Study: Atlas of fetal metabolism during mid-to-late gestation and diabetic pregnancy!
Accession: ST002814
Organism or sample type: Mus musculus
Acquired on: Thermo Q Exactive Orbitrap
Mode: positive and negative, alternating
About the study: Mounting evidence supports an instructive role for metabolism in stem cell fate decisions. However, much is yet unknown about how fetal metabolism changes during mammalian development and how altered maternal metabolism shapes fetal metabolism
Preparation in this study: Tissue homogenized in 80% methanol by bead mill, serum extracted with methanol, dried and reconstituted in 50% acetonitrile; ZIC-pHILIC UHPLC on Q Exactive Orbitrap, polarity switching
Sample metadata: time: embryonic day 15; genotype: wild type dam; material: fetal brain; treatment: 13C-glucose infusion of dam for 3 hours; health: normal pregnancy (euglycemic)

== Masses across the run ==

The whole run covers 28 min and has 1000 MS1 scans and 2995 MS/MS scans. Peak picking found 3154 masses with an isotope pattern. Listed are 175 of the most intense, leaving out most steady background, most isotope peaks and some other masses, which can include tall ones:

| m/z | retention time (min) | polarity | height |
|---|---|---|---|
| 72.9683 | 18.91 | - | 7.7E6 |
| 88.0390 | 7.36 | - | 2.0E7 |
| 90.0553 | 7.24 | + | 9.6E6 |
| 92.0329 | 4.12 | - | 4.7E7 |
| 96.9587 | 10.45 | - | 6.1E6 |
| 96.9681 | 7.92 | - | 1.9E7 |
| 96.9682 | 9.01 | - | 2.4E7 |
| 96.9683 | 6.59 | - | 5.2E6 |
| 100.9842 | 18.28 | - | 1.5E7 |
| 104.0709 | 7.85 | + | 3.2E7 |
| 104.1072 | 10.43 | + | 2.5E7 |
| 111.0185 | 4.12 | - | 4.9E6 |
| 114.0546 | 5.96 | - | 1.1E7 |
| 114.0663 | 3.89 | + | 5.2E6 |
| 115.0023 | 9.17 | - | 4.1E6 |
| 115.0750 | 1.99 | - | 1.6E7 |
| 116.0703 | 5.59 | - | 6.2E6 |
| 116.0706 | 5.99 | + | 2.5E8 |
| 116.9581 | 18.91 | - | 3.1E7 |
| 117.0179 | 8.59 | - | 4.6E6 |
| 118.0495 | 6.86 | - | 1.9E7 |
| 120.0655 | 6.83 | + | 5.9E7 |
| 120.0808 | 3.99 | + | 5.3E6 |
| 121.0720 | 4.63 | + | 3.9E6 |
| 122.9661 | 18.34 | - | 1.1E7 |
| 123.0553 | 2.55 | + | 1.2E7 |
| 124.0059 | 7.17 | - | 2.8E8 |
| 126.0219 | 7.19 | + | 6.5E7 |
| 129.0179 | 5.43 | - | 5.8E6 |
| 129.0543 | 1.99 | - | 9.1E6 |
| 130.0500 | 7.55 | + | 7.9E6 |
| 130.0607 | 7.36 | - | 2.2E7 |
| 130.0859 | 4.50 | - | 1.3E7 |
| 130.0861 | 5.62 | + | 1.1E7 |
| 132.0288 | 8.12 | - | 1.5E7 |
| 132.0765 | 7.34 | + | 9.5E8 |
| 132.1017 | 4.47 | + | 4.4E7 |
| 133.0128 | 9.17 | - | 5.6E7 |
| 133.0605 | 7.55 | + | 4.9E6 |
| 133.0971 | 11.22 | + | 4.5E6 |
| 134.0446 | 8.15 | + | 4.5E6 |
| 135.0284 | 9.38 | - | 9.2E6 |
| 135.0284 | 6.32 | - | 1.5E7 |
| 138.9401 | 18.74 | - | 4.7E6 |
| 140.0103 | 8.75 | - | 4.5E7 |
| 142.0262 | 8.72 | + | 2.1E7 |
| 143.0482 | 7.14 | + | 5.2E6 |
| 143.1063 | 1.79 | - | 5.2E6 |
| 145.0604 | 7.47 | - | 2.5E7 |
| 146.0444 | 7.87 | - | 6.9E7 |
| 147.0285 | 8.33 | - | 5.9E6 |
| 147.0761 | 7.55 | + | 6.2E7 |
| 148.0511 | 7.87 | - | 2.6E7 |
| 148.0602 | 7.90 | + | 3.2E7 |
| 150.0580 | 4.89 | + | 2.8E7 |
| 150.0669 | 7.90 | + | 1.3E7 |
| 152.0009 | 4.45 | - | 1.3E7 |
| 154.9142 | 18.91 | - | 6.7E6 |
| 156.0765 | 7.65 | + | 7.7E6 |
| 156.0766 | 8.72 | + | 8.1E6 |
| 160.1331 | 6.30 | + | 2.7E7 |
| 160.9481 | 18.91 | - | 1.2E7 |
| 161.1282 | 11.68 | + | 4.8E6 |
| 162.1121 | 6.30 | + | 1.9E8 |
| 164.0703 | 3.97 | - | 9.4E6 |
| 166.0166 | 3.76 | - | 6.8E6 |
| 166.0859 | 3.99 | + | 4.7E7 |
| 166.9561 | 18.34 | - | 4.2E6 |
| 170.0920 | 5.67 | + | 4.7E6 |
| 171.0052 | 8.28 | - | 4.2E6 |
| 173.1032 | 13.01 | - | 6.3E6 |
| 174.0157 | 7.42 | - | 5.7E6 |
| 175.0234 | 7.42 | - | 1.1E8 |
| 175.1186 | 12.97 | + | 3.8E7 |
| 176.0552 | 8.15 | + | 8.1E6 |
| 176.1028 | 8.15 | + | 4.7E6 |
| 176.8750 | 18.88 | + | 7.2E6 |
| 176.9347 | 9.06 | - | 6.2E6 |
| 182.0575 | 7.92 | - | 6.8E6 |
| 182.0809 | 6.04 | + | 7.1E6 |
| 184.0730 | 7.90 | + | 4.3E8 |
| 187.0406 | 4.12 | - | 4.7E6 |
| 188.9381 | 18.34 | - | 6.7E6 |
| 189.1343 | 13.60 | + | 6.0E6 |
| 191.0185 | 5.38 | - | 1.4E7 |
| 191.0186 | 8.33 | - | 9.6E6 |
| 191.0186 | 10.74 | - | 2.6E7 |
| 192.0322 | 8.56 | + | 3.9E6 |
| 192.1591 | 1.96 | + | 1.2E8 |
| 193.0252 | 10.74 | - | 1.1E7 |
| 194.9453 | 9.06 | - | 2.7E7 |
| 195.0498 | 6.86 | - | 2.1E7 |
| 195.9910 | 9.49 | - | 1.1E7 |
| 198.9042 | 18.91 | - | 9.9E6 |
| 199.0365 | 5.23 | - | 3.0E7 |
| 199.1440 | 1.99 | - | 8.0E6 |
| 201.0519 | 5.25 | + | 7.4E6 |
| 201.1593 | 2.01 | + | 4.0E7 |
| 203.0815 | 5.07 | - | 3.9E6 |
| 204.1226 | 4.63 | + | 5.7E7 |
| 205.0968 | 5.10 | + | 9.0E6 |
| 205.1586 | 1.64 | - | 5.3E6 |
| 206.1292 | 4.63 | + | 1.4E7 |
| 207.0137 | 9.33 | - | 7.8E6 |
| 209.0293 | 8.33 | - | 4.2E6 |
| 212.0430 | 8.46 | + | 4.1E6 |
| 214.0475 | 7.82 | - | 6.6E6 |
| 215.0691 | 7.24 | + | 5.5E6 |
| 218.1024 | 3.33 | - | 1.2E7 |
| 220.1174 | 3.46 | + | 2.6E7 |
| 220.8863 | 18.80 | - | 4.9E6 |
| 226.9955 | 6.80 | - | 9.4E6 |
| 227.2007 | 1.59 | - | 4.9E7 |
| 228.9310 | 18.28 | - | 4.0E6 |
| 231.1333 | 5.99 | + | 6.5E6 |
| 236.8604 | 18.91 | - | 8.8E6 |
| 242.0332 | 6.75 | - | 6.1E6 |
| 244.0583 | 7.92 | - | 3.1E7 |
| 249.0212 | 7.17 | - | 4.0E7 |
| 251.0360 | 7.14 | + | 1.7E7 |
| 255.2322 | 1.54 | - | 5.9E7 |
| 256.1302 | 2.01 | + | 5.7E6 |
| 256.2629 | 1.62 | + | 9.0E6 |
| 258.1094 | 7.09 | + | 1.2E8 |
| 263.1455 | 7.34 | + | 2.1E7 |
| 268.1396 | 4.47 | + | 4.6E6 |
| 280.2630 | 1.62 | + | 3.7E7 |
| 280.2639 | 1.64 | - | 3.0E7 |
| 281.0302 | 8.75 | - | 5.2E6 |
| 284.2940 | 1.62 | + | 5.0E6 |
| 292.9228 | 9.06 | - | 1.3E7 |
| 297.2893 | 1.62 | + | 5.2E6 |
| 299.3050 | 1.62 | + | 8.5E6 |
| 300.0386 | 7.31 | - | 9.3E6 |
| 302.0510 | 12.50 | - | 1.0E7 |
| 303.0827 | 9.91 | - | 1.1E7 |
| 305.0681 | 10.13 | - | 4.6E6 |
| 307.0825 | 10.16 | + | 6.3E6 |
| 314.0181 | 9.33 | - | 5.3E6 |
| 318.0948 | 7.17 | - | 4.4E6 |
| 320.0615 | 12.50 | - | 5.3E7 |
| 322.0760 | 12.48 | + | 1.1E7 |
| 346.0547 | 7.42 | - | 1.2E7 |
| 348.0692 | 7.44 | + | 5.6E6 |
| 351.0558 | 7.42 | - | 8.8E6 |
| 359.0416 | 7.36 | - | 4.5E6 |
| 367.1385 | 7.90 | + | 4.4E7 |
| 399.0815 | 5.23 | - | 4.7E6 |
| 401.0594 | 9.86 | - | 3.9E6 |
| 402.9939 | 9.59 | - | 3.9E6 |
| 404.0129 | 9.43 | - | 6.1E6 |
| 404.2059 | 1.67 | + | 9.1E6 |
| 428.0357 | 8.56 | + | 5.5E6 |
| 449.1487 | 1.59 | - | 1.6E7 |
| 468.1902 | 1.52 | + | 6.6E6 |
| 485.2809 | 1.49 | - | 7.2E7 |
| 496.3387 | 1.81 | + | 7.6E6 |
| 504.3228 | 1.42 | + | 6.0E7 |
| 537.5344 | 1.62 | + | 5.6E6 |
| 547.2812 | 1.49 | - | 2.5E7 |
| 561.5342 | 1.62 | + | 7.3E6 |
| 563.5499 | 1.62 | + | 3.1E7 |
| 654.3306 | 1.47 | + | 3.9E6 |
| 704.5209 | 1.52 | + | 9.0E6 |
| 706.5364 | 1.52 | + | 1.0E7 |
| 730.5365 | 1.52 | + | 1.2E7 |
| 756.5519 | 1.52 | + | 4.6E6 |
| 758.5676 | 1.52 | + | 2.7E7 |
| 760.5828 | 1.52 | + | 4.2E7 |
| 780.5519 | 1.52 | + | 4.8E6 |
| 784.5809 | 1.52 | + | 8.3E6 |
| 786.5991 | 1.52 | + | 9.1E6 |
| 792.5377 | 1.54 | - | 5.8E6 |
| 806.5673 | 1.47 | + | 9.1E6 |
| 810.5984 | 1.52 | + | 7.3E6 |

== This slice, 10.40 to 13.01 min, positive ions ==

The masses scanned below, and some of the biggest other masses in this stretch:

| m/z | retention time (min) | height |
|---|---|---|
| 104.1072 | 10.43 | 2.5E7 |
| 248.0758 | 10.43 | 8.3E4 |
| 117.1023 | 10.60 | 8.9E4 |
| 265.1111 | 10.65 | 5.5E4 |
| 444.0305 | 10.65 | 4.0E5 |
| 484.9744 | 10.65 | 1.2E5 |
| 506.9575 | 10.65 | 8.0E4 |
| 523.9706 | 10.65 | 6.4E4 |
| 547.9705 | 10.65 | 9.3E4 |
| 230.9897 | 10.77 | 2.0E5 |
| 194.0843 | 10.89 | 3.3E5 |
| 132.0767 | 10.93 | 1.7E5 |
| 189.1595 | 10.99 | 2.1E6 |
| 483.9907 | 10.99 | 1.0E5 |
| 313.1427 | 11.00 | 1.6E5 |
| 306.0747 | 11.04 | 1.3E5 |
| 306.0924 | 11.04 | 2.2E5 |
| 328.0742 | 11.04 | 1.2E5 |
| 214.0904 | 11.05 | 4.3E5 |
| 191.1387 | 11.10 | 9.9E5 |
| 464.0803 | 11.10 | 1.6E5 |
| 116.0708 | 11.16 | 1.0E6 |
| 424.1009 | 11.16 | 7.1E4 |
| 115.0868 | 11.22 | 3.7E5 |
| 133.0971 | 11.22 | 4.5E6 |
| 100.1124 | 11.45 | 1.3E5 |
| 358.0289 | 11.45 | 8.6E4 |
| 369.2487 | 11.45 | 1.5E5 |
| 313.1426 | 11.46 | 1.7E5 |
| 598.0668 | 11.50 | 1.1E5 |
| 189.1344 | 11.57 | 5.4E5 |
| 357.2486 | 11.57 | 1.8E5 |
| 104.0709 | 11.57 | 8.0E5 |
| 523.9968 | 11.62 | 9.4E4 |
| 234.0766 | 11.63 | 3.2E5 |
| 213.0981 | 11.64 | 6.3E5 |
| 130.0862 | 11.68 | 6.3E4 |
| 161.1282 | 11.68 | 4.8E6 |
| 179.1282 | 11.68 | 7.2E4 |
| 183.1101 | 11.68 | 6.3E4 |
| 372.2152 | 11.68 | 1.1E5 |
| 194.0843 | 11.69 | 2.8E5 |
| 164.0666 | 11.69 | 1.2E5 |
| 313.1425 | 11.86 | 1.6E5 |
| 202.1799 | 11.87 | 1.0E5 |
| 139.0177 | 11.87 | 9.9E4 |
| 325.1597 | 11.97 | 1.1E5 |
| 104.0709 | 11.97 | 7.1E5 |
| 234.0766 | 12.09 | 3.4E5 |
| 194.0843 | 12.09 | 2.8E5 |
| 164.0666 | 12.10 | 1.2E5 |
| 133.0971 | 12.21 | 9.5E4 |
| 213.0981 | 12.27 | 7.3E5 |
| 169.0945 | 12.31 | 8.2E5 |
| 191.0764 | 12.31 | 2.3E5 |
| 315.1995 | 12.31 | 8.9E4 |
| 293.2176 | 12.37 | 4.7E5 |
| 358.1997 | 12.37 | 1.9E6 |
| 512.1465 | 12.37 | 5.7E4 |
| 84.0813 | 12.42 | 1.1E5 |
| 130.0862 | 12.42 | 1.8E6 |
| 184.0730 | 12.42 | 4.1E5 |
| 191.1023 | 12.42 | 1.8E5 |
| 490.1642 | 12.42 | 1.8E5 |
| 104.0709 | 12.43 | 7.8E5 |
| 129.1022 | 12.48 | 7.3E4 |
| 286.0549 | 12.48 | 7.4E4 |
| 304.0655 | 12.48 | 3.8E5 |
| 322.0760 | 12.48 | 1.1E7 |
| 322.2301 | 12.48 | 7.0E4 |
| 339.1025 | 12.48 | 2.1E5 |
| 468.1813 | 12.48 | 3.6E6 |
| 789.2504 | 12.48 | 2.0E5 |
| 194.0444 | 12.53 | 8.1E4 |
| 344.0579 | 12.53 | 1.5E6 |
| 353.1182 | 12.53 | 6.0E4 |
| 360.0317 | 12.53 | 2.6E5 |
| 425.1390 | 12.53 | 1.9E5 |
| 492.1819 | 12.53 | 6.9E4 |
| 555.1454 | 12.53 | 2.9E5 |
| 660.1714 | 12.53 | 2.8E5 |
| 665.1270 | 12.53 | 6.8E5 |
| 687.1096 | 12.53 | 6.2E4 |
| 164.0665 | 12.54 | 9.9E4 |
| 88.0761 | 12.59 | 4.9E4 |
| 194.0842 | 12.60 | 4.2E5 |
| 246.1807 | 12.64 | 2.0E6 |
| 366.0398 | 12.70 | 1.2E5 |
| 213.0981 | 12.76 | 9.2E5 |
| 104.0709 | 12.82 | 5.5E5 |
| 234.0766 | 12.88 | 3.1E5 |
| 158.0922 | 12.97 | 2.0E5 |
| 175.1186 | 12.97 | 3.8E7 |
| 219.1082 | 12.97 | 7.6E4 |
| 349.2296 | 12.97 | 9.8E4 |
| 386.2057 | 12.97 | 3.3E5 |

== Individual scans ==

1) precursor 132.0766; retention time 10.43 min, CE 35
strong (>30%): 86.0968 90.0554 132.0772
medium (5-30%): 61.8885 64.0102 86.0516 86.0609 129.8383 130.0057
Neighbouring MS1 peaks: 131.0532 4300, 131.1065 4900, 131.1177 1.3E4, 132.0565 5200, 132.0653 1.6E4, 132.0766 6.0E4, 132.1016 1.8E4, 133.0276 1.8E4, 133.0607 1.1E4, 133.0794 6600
By mass alone: 90.0554 C3H8NO2+, 86.0609 C4H8NO+.

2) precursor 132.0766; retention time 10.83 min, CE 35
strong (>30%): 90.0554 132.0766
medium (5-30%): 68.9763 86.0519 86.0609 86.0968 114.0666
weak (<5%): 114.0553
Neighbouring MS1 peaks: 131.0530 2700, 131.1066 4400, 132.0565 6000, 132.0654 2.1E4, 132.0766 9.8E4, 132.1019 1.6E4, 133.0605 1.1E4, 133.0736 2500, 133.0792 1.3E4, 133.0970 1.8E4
Ranked ion formulas (unconfirmed): C4H10N3O2+ 0.81. Top candidate: [M+H]+ of C4H9N3O2. If C4H10N3O2+: assigned ions: 114.0666 C4H8N3O+, 90.0554 C3H8NO2+. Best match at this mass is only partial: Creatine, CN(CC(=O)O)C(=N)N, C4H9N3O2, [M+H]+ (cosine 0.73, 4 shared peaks).

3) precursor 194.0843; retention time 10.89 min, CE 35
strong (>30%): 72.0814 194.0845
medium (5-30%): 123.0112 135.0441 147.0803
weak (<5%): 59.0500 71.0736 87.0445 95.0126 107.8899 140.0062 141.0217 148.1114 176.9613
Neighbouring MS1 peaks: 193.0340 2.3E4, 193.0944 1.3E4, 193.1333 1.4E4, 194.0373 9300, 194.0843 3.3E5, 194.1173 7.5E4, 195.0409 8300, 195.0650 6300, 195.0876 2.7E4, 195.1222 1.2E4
Tentative composition C7H16NO3S+. (p = 0.77).
Peak assignments: 194.0845: C7H16NO3S+ precursor; 123.0112: C3H7O3S+ (C4H9N lost); 87.0445: C4H7O2+; 72.0814: C4H10N+

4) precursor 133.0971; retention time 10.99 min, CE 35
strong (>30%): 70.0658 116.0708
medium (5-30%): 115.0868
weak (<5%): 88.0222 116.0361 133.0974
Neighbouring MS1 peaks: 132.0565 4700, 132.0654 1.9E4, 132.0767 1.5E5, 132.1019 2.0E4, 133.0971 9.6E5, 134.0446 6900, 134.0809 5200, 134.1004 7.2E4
Likely Ornithine, NCCCC(N)C(=O)O (C5H12N2O2, [M+H]+). (p = 0.83).
Ranked candidates for C5H12N2O2 [M+H]+: Ornithine, NCCCC(N)C(=O)O, p=0.83; none of these, p=0.17
Peak assignments: 133.0974: C5H13N2O2+ precursor; 116.0708: C5H10NO2+ (NH3 lost); 115.0868: C5H11N2O+ (H2O lost); 70.0658: C4H8N+ (CH5NO2 lost)

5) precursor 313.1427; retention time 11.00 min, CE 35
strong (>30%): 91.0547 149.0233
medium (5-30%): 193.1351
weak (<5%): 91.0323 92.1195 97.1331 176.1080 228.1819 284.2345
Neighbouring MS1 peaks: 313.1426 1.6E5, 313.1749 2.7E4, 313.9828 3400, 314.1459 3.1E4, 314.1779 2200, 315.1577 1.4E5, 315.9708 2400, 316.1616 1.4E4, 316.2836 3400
[M+H]+ of C19H20O4; probably Benzyl butyl phthalate, CCCCOC(=O)c1ccccc1C(=O)OCc1ccccc1 or a near isomer. (p = 0.86).
Peak assignments: 149.0233: C8H5O3+; 91.0547: C7H7+

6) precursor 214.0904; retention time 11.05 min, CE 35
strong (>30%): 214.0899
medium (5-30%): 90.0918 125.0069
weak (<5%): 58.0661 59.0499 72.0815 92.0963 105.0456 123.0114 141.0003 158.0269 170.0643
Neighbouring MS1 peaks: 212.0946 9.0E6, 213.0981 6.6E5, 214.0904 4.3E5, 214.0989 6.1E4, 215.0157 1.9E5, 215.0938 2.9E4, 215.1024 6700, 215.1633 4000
Tentative composition C7H18NO4S+. What was isolated is the M+2 isotope of that ion.

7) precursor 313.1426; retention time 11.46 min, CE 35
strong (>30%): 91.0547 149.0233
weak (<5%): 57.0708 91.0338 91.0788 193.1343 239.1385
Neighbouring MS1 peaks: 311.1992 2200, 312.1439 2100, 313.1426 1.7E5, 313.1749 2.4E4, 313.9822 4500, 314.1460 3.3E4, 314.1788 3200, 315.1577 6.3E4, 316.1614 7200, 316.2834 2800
[M+H]+ of C19H20O4; probably Benzyl butyl phthalate, CCCCOC(=O)c1ccccc1C(=O)OCc1ccccc1 or a near isomer. (p = 0.86).
Peak assignments: 149.0233: C8H5O3+; 91.0547: C7H7+

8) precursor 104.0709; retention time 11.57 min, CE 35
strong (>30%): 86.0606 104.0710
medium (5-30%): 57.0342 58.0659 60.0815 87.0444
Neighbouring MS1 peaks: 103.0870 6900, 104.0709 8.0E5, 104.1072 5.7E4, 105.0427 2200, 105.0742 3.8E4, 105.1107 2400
[M+H]+ of C4H9NO2; best candidate, uncertain: 3-aminoisobutanoic acid, CC(CN)C(=O)O. (p = 0.62).
Ranked candidates for C4H9NO2 [M+H]+: 3-aminoisobutanoic acid, CC(CN)C(=O)O, p=0.62; none of these, p=0.38
Peak assignments: 104.0710: C4H10NO2+ precursor; 87.0444: C4H7O2+ (NH3 lost); 86.0606: C4H8NO+ (H2O lost); 60.0815: C3H10N+ (CO2 lost); 58.0659: C3H8N+ (CH2O2 lost); 57.0342: C3H5O+ (CH5NO lost)

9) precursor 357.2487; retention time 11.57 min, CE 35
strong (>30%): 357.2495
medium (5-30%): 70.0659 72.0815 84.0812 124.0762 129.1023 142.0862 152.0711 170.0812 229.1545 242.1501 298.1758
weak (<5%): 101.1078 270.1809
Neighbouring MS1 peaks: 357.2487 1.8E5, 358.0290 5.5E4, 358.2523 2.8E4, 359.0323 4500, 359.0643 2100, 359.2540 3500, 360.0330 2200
Tentative composition C17H33N4O4+. This spectrum alone may not be enough to confirm it. (p = 0.78).
Peak assignments: 357.2495: C17H33N4O4+ precursor; 298.1758: C14H24N3O4+ (C3H9N lost); 270.1809: C13H24N3O3+ (C4H9NO lost); 242.1501: C11H20N3O3+; 229.1545: C11H21N2O3+; 170.0812: C8H12NO3+; 152.0711: C8H10NO2+; 142.0862: C7H12NO2+; 129.1023: C6H13N2O+; 124.0762: C7H10NO+; 101.1078: C5H13N2+; 84.0812: C5H10N+; 72.0815: C4H10N+; 70.0659: C4H8N+

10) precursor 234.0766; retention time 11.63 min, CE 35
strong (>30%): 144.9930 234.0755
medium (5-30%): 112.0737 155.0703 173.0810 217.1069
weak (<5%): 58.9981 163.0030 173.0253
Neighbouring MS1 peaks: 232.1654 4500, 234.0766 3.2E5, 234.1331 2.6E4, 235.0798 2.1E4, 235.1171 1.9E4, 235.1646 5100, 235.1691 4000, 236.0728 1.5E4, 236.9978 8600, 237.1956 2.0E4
[M+Na]+ of C7H17NO4S; best candidate, uncertain: C[N+](C)(CCO)CCCS(=O)(=O)[O-]. (p = 0.59).
Ranked candidates for C7H17NO4S [M+Na]+: C[N+](C)(CCO)CCCS(=O)(=O)[O-], p=0.59; none of these, p=0.41
Peak assignments: 234.0755: C7H17NNaO4S+ precursor; 144.9930: C3H6NaO3S+ (C4H11NO lost); 112.0737: C4H11NNaO+

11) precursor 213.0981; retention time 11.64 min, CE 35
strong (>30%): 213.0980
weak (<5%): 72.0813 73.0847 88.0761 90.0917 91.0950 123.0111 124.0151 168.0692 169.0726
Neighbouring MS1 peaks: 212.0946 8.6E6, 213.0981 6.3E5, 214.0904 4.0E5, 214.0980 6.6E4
The ion is C7H18NO4S+. (p = 0.98) Likely class: Organic sulfonic acids and derivatives. What was isolated is the M+1 isotope of that ion.

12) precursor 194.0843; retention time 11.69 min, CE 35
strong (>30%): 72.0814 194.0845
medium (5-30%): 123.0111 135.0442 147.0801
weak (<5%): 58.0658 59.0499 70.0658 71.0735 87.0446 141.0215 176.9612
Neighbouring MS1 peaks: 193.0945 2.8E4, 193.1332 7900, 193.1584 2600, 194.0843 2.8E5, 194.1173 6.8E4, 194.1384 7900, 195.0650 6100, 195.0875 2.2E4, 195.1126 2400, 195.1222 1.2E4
Tentative composition C7H16NO3S+. (p = 0.77).
Peak assignments: 194.0845: C7H16NO3S+ precursor; 123.0111: C3H7O3S+ (C4H9N lost); 87.0446: C4H7O2+; 72.0814: C4H10N+

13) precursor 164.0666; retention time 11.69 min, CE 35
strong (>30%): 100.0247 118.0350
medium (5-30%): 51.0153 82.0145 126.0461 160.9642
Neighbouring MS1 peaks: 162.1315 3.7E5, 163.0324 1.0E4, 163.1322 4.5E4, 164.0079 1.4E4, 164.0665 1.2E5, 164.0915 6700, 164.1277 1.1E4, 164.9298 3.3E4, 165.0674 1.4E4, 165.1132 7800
Likely magnesium adduct ion: MgC6H10N3O+. (p = 0.90)

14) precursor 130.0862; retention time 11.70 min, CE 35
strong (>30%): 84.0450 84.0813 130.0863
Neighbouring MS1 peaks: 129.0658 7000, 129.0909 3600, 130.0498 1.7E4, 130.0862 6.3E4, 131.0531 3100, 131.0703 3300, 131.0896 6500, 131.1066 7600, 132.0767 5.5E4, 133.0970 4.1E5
[M+H]+ of C6H11NO2; best candidate, uncertain: Pipecolic acid, O=C(O)C1CCCCN1. (p = 0.70).
Ranked candidates for C6H11NO2 [M+H]+: Pipecolic acid, O=C(O)C1CCCCN1, p=0.70; none of these, p=0.30
Peak assignments: 130.0863: C6H12NO2+ precursor; 84.0813: C5H10N+ (CH2O2 lost); 84.0450: C4H6NO+ (C2H6O lost)

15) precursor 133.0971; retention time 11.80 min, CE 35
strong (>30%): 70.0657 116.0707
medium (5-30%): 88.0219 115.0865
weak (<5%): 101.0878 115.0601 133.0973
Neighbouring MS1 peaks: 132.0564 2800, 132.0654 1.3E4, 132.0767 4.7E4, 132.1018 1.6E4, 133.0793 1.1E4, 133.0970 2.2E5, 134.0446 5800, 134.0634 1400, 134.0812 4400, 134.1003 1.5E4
Likely Ornithine, NCCCC(N)C(=O)O (C5H12N2O2, [M+H]+). (p = 0.83). Likely class: Carboxylic acids and derivatives.
Ranked candidates for C5H12N2O2 [M+H]+: Ornithine, NCCCC(N)C(=O)O, p=0.83; none of these, p=0.17
Peak assignments: 133.0973: C5H13N2O2+ precursor; 116.0707: C5H10NO2+ (NH3 lost); 115.0865: C5H11N2O+ (H2O lost); 70.0657: C4H8N+ (CH5NO2 lost)

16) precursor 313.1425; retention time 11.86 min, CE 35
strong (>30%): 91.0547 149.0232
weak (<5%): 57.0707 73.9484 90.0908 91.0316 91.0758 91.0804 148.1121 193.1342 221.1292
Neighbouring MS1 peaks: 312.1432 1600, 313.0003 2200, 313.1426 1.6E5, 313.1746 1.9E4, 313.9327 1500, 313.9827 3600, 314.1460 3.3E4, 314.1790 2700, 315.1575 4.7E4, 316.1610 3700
[M+H]+ of C19H20O4; probably Benzyl butyl phthalate, CCCCOC(=O)c1ccccc1C(=O)OCc1ccccc1 or a near isomer. (p = 0.86).
Peak assignments: 149.0232: C8H5O3+; 91.0547: C7H7+

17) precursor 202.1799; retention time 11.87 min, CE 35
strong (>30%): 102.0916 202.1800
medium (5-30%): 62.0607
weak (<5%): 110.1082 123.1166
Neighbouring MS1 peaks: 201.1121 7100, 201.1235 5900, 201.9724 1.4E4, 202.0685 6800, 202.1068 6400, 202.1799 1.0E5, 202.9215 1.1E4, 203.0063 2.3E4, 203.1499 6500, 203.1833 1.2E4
Likely 4-Hydroxy-1-(2-hydroxyethyl)-2,2,6,6-tetramethylpiperidine, CC1(C)CC(O)CC(C)(C)N1CCO (C11H23NO2, [M+H]+). (p = 0.78).
Ranked candidates for C11H23NO2 [M+H]+: 4-Hydroxy-1-(2-hydroxyethyl)-2,2,6,6-tetramethylpiperidine, CC1(C)CC(O)CC(C)(C)N1CCO, p=0.78; 1-(2-hydroxyethyl)-2,2,5,6-tetramethylpiperidin-4-ol, CC1C(O)CC(C)(C)N(CCO)C1C, p=0.04; 1-(2-hydroxyethyl)-2,2,5,5-tetramethylpiperidin-4-ol, CC1(C)CN(CCO)C(C)(C)CC1O, p=0.04; none of these, p=0.14
Peak assignments: 202.1800: C11H24NO2+ precursor; 123.1166: C9H15+; 102.0916: C5H12NO+; 62.0607: C2H8NO+

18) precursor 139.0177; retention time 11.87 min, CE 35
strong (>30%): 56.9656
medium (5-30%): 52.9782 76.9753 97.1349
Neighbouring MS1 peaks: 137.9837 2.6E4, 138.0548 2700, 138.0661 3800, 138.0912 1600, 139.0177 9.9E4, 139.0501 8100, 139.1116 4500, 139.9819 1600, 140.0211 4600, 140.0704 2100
Reads as inorganic or metal-containing ion. (p = 0.65)

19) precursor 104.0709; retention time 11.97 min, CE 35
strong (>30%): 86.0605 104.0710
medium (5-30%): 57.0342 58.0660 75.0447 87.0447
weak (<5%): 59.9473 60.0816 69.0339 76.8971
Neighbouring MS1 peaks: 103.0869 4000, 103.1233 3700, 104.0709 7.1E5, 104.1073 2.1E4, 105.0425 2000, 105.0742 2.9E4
[M+H]+ of C4H9NO2; best candidate, uncertain: 3-aminoisobutanoic acid, CC(CN)C(=O)O. (p = 0.61).
Ranked candidates for C4H9NO2 [M+H]+: 3-aminoisobutanoic acid, CC(CN)C(=O)O, p=0.61; none of these, p=0.39
Peak assignments: 104.0710: C4H10NO2+ precursor; 87.0447: C4H7O2+ (NH3 lost); 86.0605: C4H8NO+ (H2O lost); 75.0447: C3H7O2+ (CH3N lost); 58.0660: C3H8N+ (CH2O2 lost); 57.0342: C3H5O+ (CH5NO lost)

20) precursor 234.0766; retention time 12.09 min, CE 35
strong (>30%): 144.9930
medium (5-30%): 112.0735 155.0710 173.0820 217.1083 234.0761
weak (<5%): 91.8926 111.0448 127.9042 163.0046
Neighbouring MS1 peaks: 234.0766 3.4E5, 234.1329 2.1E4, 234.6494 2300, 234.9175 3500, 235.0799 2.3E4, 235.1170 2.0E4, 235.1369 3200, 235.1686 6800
[M+Na]+ of C7H17NO4S; best candidate, uncertain: C[N+](C)(CCO)CCCS(=O)(=O)[O-]. (p = 0.59).
Ranked candidates for C7H17NO4S [M+Na]+: C[N+](C)(CCO)CCCS(=O)(=O)[O-], p=0.59; none of these, p=0.41
Peak assignments: 234.0761: C7H17NNaO4S+ precursor; 144.9930: C3H6NaO3S+ (C4H11NO lost); 112.0735: C4H11NNaO+

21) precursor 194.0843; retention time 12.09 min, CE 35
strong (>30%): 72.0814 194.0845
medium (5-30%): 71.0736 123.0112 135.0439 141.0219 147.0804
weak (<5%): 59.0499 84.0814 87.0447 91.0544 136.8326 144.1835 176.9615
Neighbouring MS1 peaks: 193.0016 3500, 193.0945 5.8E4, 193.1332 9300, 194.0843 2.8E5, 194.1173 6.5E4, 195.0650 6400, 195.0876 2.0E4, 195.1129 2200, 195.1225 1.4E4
Tentative composition C7H16NO3S+. (p = 0.77).
Peak assignments: 194.0845: C7H16NO3S+ precursor; 123.0112: C3H7O3S+ (C4H9N lost); 87.0447: C4H7O2+; 72.0814: C4H10N+

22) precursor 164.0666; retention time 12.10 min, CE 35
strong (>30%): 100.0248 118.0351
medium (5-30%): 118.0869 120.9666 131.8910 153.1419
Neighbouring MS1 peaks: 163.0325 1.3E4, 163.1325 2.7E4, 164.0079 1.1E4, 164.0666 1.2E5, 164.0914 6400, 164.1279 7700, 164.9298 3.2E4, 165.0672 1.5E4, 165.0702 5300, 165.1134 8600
Likely magnesium adduct ion: MgC6H10N3O+. (p = 0.65)

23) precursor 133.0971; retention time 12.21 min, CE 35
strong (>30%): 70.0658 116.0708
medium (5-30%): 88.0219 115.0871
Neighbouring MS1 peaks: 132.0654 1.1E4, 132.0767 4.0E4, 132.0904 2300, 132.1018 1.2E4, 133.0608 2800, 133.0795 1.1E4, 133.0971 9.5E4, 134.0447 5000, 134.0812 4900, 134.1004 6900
Likely Ornithine, NCCCC(N)C(=O)O (C5H12N2O2, [M+H]+). (p = 0.82). Likely class: Carboxylic acids and derivatives.
Ranked candidates for C5H12N2O2 [M+H]+: Ornithine, NCCCC(N)C(=O)O, p=0.82; none of these, p=0.18
Peak assignments: 116.0708: C5H10NO2+ (NH3 lost); 115.0871: C5H11N2O+ (H2O lost); 70.0658: C4H8N+ (CH5NO2 lost)

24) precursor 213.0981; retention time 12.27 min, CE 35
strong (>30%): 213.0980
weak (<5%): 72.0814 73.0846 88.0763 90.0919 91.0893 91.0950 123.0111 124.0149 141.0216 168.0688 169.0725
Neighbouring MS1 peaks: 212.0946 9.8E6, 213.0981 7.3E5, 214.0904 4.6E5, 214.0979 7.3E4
The ion is C7H18NO4S+. What was isolated is the M+1 isotope of that ion.

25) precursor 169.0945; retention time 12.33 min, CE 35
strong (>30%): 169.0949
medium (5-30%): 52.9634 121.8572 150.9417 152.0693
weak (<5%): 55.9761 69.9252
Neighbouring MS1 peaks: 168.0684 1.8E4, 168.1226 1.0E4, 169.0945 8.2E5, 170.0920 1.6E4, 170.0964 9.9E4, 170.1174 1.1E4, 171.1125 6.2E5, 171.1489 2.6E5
The ion is C6H14N2NaO2+. A better scan would help confirm this.

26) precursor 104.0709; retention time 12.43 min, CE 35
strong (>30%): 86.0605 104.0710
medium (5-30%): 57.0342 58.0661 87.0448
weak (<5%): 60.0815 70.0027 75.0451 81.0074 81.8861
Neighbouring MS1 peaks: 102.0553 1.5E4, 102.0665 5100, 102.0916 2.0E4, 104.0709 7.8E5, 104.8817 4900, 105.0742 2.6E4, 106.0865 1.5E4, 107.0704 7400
[M+H]+ of C4H9NO2; best candidate, uncertain: 3-aminoisobutanoic acid, CC(CN)C(=O)O. (p = 0.62).
Ranked candidates for C4H9NO2 [M+H]+: 3-aminoisobutanoic acid, CC(CN)C(=O)O, p=0.62; none of these, p=0.38
Peak assignments: 104.0710: C4H10NO2+ precursor; 87.0448: C4H7O2+ (NH3 lost); 86.0605: C4H8NO+ (H2O lost); 58.0661: C3H8N+ (CH2O2 lost); 57.0342: C3H5O+ (CH5NO lost)

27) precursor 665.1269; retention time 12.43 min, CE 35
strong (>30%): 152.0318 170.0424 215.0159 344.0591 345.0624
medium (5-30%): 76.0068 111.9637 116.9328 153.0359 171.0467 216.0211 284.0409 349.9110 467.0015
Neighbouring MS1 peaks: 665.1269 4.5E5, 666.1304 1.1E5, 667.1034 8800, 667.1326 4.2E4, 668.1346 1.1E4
Tentative composition C22H30N2NaO20+. (p = 0.59).
Peak assignments: 467.0015: C11H12N2NaO17+; 344.0591: C11H15NNaO10+; 284.0409: C11H10NO8+; 170.0424: C5H9NNaO4+; 152.0318: C5H7NNaO3+

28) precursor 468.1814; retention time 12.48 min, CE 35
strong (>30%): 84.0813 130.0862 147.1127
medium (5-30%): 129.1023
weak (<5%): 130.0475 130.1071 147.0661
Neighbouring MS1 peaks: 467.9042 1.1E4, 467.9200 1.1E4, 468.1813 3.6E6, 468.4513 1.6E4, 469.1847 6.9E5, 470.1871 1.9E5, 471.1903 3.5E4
Ranked ion formulas (unconfirmed): C17H30N3O12+ 0.86. Top candidate: [M+H]+ of C17H29N3O12. If C17H30N3O12+: fragments: 147.1127 C6H15N2O2+, 130.0862 C6H12NO2+, 129.1023 C6H13N2O+, 84.0813 C5H10N+.

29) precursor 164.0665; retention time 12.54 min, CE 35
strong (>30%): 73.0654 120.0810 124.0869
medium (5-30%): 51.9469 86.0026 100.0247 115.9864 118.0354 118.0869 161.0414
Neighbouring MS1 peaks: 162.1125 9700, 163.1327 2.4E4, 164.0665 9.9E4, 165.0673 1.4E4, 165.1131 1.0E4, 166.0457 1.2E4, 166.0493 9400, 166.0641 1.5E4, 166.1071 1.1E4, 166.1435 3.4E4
Likely magnesium adduct ion: MgC6H10N3O+. A better scan would help confirm this. (p = 0.86)

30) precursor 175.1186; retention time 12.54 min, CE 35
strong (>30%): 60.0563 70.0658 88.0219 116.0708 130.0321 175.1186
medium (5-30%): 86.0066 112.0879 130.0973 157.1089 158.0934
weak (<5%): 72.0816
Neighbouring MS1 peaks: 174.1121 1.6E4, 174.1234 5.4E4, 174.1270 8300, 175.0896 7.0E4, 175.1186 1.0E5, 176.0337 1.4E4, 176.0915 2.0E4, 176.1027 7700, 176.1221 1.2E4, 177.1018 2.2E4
Likely Arginine, NC(N)=NCCCC(N)C(=O)O (C6H14N4O2, [M+H]+). (p = 0.89). Likely class: Carboxylic acids and derivatives.
Ranked candidates for C6H14N4O2 [M+H]+: Arginine, NC(N)=NCCCC(N)C(=O)O, p=0.89; none of these, p=0.11
Peak assignments: 175.1186: C6H15N4O2+ precursor; 158.0934: C6H12N3O2+ (NH3 lost); 157.1089: C6H13N4O+ (H2O lost); 130.0973: C5H12N3O+ (CH3NO lost); 116.0708: C5H10NO2+ (piece *CCCC(N)C(=O)O); 112.0879: C5H10N3+ (CH5NO2 lost); 72.0816: C4H10N+; 70.0658: C4H8N+

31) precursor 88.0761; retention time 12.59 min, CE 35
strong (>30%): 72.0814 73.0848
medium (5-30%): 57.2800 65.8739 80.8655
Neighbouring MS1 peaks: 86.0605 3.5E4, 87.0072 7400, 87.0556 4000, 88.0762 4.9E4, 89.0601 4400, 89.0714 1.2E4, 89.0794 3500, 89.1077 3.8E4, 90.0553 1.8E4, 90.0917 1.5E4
The ion is C4H10NO+.

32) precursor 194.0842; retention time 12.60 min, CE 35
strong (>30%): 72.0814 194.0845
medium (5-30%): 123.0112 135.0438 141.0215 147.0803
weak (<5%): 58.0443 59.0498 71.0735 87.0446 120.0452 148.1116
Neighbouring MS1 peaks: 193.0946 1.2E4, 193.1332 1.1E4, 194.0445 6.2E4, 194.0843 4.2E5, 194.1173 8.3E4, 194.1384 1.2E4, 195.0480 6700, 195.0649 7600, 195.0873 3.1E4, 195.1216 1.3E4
Tentative composition C7H16NO3S+. (p = 0.77).
Peak assignments: 194.0845: C7H16NO3S+ precursor; 123.0112: C3H7O3S+ (C4H9N lost); 87.0446: C4H7O2+; 72.0814: C4H10N+

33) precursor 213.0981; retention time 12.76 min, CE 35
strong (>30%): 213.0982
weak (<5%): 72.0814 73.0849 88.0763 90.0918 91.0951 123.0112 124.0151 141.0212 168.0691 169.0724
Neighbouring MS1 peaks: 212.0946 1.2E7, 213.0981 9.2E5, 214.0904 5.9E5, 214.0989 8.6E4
The ion is C7H18NO4S+. What was isolated is the M+1 isotope of that ion. (p = 0.98)

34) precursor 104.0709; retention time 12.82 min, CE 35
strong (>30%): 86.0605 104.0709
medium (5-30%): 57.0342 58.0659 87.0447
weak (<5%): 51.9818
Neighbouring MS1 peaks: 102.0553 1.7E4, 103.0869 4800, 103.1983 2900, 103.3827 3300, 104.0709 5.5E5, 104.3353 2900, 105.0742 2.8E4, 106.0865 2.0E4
[M+H]+ of C4H9NO2; best candidate, uncertain: 3-aminoisobutanoic acid, CC(CN)C(=O)O. (p = 0.62).
Ranked candidates for C4H9NO2 [M+H]+: 3-aminoisobutanoic acid, CC(CN)C(=O)O, p=0.62; none of these, p=0.38
Peak assignments: 104.0709: C4H10NO2+ precursor; 87.0447: C4H7O2+ (NH3 lost); 86.0605: C4H8NO+ (H2O lost); 58.0659: C3H8N+ (CH2O2 lost); 57.0342: C3H5O+ (CH5NO lost)

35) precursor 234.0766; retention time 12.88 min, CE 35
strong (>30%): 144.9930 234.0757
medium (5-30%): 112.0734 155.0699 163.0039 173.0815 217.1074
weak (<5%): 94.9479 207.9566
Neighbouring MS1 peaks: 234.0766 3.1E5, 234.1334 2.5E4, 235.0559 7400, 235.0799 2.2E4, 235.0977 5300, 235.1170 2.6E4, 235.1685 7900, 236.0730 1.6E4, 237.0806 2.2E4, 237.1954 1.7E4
[M+Na]+ of C7H17NO4S; best candidate, uncertain: C[N+](C)(CCO)CCCS(=O)(=O)[O-]. (p = 0.59).
Ranked candidates for C7H17NO4S [M+Na]+: C[N+](C)(CCO)CCCS(=O)(=O)[O-], p=0.59; none of these, p=0.41
Peak assignments: 234.0757: C7H17NNaO4S+ precursor; 163.0039: C3H8NaO4S+ (C4H9N lost); 144.9930: C3H6NaO3S+ (C4H11NO lost); 112.0734: C4H11NNaO+

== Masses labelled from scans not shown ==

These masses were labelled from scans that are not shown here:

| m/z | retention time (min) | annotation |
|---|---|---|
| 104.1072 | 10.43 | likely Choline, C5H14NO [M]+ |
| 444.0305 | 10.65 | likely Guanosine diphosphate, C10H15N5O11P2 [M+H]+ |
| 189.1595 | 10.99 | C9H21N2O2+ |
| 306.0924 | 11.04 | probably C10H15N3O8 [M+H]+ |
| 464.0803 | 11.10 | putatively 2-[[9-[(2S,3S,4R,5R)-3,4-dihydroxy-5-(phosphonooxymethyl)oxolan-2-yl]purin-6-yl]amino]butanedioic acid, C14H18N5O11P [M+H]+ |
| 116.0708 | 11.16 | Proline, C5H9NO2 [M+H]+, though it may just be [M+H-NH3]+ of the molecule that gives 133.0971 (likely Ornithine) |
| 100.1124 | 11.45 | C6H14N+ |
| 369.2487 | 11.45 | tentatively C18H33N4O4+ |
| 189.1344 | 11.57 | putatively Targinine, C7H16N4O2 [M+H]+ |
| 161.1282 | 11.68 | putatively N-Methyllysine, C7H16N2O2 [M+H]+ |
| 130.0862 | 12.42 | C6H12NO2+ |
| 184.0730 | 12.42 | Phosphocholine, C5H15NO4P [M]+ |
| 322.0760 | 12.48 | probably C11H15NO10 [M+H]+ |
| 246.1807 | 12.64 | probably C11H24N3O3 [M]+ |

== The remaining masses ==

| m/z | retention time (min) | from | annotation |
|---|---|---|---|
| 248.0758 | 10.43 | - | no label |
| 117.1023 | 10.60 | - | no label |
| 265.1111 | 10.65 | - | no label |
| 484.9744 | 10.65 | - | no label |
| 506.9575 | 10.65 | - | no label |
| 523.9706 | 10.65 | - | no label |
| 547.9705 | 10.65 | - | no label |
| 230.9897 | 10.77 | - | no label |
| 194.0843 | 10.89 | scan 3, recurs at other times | tentatively C7H16NO3S+ (perhaps background, or a peak's tail) |
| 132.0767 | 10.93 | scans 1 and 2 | no label |
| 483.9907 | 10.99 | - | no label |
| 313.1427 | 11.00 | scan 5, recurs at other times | likely Benzyl butyl phthalate or an isomer, C19H20O4 [M+H]+, usually a lab contaminant (perhaps background, or a peak's tail) |
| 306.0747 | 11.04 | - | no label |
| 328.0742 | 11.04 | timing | probably [M+Na]+ of the molecule that gives 306.0924 (C10H15N3O8) |
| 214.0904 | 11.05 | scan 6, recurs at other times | perhaps an isotope peak of C7H18NO4S+ (perhaps background, or a peak's tail) |
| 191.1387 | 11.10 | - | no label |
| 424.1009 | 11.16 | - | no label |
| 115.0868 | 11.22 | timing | probably [M+H-H2O]+ of the molecule that gives 133.0971 (likely Ornithine) |
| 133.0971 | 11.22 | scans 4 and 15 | likely Ornithine, C5H12N2O2 [M+H]+ |
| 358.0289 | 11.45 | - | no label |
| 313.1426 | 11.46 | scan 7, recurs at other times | likely Benzyl butyl phthalate or an isomer, C19H20O4 [M+H]+, usually a lab contaminant (perhaps background, or a peak's tail) |
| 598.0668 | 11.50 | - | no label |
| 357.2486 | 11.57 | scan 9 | tentatively C17H33N4O4+ |
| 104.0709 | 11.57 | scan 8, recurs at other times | tentatively 3-aminoisobutanoic acid, C4H9NO2 [M+H]+ (perhaps background, or a peak's tail) |
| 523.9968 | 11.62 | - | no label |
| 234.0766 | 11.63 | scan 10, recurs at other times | tentatively C[N+](C)(CCO)CCCS(=O)(=O)[O-], C7H17NO4S [M+Na]+, usually a lab contaminant (perhaps background, or a peak's tail) |
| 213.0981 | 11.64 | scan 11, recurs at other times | perhaps an isotope peak of C7H18NO4S+ (perhaps background, or a peak's tail) |
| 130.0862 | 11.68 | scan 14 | tentatively Pipecolic acid, C6H11NO2 [M+H]+ |
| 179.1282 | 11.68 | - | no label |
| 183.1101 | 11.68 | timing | probably [M+Na]+ of the molecule that gives 161.1282 (putatively N-Methyllysine) |
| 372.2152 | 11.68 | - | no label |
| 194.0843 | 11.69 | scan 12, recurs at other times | tentatively C7H16NO3S+ (perhaps background, or a peak's tail) |
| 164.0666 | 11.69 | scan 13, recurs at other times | probably a magnesium adduct ion (perhaps background, or a peak's tail) |
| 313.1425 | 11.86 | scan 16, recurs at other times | likely Benzyl butyl phthalate or an isomer, C19H20O4 [M+H]+, usually a lab contaminant (perhaps background, or a peak's tail) |
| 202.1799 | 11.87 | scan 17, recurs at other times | likely 4-Hydroxy-1-(2-hydroxyethyl)-2,2,6,6-tetramethylpiperidine, C11H23NO2 [M+H]+, usually a lab contaminant (perhaps background, or a peak's tail) |
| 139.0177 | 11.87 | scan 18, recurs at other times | probably an inorganic or metal-containing ion (perhaps background, or a peak's tail) |
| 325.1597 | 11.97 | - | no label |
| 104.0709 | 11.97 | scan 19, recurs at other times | tentatively 3-aminoisobutanoic acid, C4H9NO2 [M+H]+ (perhaps background, or a peak's tail) |
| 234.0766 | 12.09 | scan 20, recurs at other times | tentatively C[N+](C)(CCO)CCCS(=O)(=O)[O-], C7H17NO4S [M+Na]+, usually a lab contaminant (perhaps background, or a peak's tail) |
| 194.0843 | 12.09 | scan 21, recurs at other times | tentatively C7H16NO3S+ (perhaps background, or a peak's tail) |
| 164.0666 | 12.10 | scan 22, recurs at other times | probably a magnesium adduct ion (perhaps background, or a peak's tail) |
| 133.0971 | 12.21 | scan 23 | likely Ornithine, C5H12N2O2 [M+H]+ |
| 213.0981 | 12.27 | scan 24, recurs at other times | perhaps an isotope peak of C7H18NO4S+ (perhaps background, or a peak's tail) |
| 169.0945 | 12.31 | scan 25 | probably C6H14N2NaO2+, which with 191.0764, 293.2176 and 315.1995 fits [M+Na]+ of C6H14N2O2 |
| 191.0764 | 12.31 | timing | probably [M+2Na-H]+ of the molecule that gives 169.0945 (C6H14N2O2) |
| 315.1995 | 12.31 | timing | probably [2M+Na]+ of the molecule that gives 169.0945 (C6H14N2O2) |
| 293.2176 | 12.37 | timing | probably [2M+H]+ of the molecule that gives 169.0945 (C6H14N2O2) |
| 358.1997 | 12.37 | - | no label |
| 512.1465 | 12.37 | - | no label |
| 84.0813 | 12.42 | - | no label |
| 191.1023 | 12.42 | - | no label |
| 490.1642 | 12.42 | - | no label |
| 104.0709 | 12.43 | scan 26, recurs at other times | tentatively 3-aminoisobutanoic acid, C4H9NO2 [M+H]+ (perhaps background, or a peak's tail) |
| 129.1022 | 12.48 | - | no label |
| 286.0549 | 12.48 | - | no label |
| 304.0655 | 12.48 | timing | probably [M+H-H2O]+ of the molecule that gives 322.0760 (C11H15NO10) |
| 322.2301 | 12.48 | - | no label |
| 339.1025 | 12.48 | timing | probably [M+NH4]+ of the molecule that gives 322.0760 (C11H15NO10) |
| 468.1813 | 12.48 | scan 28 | no label |
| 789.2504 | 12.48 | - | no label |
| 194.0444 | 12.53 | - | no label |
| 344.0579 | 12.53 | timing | probably [M+Na]+ of the molecule that gives 322.0760 (C11H15NO10) |
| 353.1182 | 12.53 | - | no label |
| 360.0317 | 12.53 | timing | probably [M+K]+ of the molecule that gives 322.0760 (C11H15NO10) |
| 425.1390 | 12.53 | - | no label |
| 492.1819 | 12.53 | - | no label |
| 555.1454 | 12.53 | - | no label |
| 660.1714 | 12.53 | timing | probably [2M+NH4]+ of the molecule that gives 322.0760 (C11H15NO10) |
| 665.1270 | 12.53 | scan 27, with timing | probably [2M+Na]+ of the molecule that gives 322.0760 (C11H15NO10) |
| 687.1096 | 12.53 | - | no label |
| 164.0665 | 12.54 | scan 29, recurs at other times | probably a magnesium adduct ion (perhaps background, or a peak's tail) |
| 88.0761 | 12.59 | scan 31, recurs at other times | probably C4H10NO+ (perhaps background, or a peak's tail) |
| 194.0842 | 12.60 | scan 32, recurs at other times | tentatively C7H16NO3S+ (perhaps background, or a peak's tail) |
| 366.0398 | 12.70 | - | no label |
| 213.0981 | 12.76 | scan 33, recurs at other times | perhaps an isotope peak of C7H18NO4S+ (perhaps background, or a peak's tail) |
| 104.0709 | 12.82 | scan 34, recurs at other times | tentatively 3-aminoisobutanoic acid, C4H9NO2 [M+H]+ (perhaps background, or a peak's tail) |
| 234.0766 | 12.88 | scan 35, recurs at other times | tentatively C[N+](C)(CCO)CCCS(=O)(=O)[O-], C7H17NO4S [M+Na]+, usually a lab contaminant (perhaps background, or a peak's tail) |
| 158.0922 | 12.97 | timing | probably [M+H-NH3]+ of the molecule that gives 175.1186 (likely Arginine) |
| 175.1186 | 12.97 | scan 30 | likely Arginine, C6H14N4O2 [M+H]+ |
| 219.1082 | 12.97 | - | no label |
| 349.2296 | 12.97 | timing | probably [2M+H]+ of the molecule that gives 175.1186 (likely Arginine) |
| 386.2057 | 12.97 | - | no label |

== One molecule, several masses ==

- At 11.04 min, 2 masses probably come from one molecule, C10H15N3O8: 306.0924 [M+H]+ and 328.0742 [M+Na]+.
- At 11.22 min, 2 masses probably come from one molecule, likely Ornithine (C5H12N2O2): 133.0971 [M+H]+ and 115.0868 [M+H-H2O]+.
- At 11.68 min, 2 masses probably come from one molecule, putatively N-Methyllysine (C7H16N2O2): 161.1282 [M+H]+ and 183.1101 [M+Na]+.
- At 12.31 min, 4 masses probably come from one molecule, C6H14N2O2: 169.0945 [M+Na]+, 191.0764 [M+2Na-H]+, 293.2176 [2M+H]+ and 315.1995 [2M+Na]+.
- At 12.48 min, 7 masses probably come from one molecule, C11H15NO10: 322.0760 [M+H]+, 344.0579 [M+Na]+, 339.1025 [M+NH4]+, 360.0317 [M+K]+, 304.0655 [M+H-H2O]+, 665.1270 [2M+Na]+ and 660.1714 [2M+NH4]+.
- At 12.97 min, 3 masses probably come from one molecule, likely Arginine (C6H14N4O2): 175.1186 [M+H]+, 349.2296 [2M+H]+ and 158.0922 [M+H-NH3]+.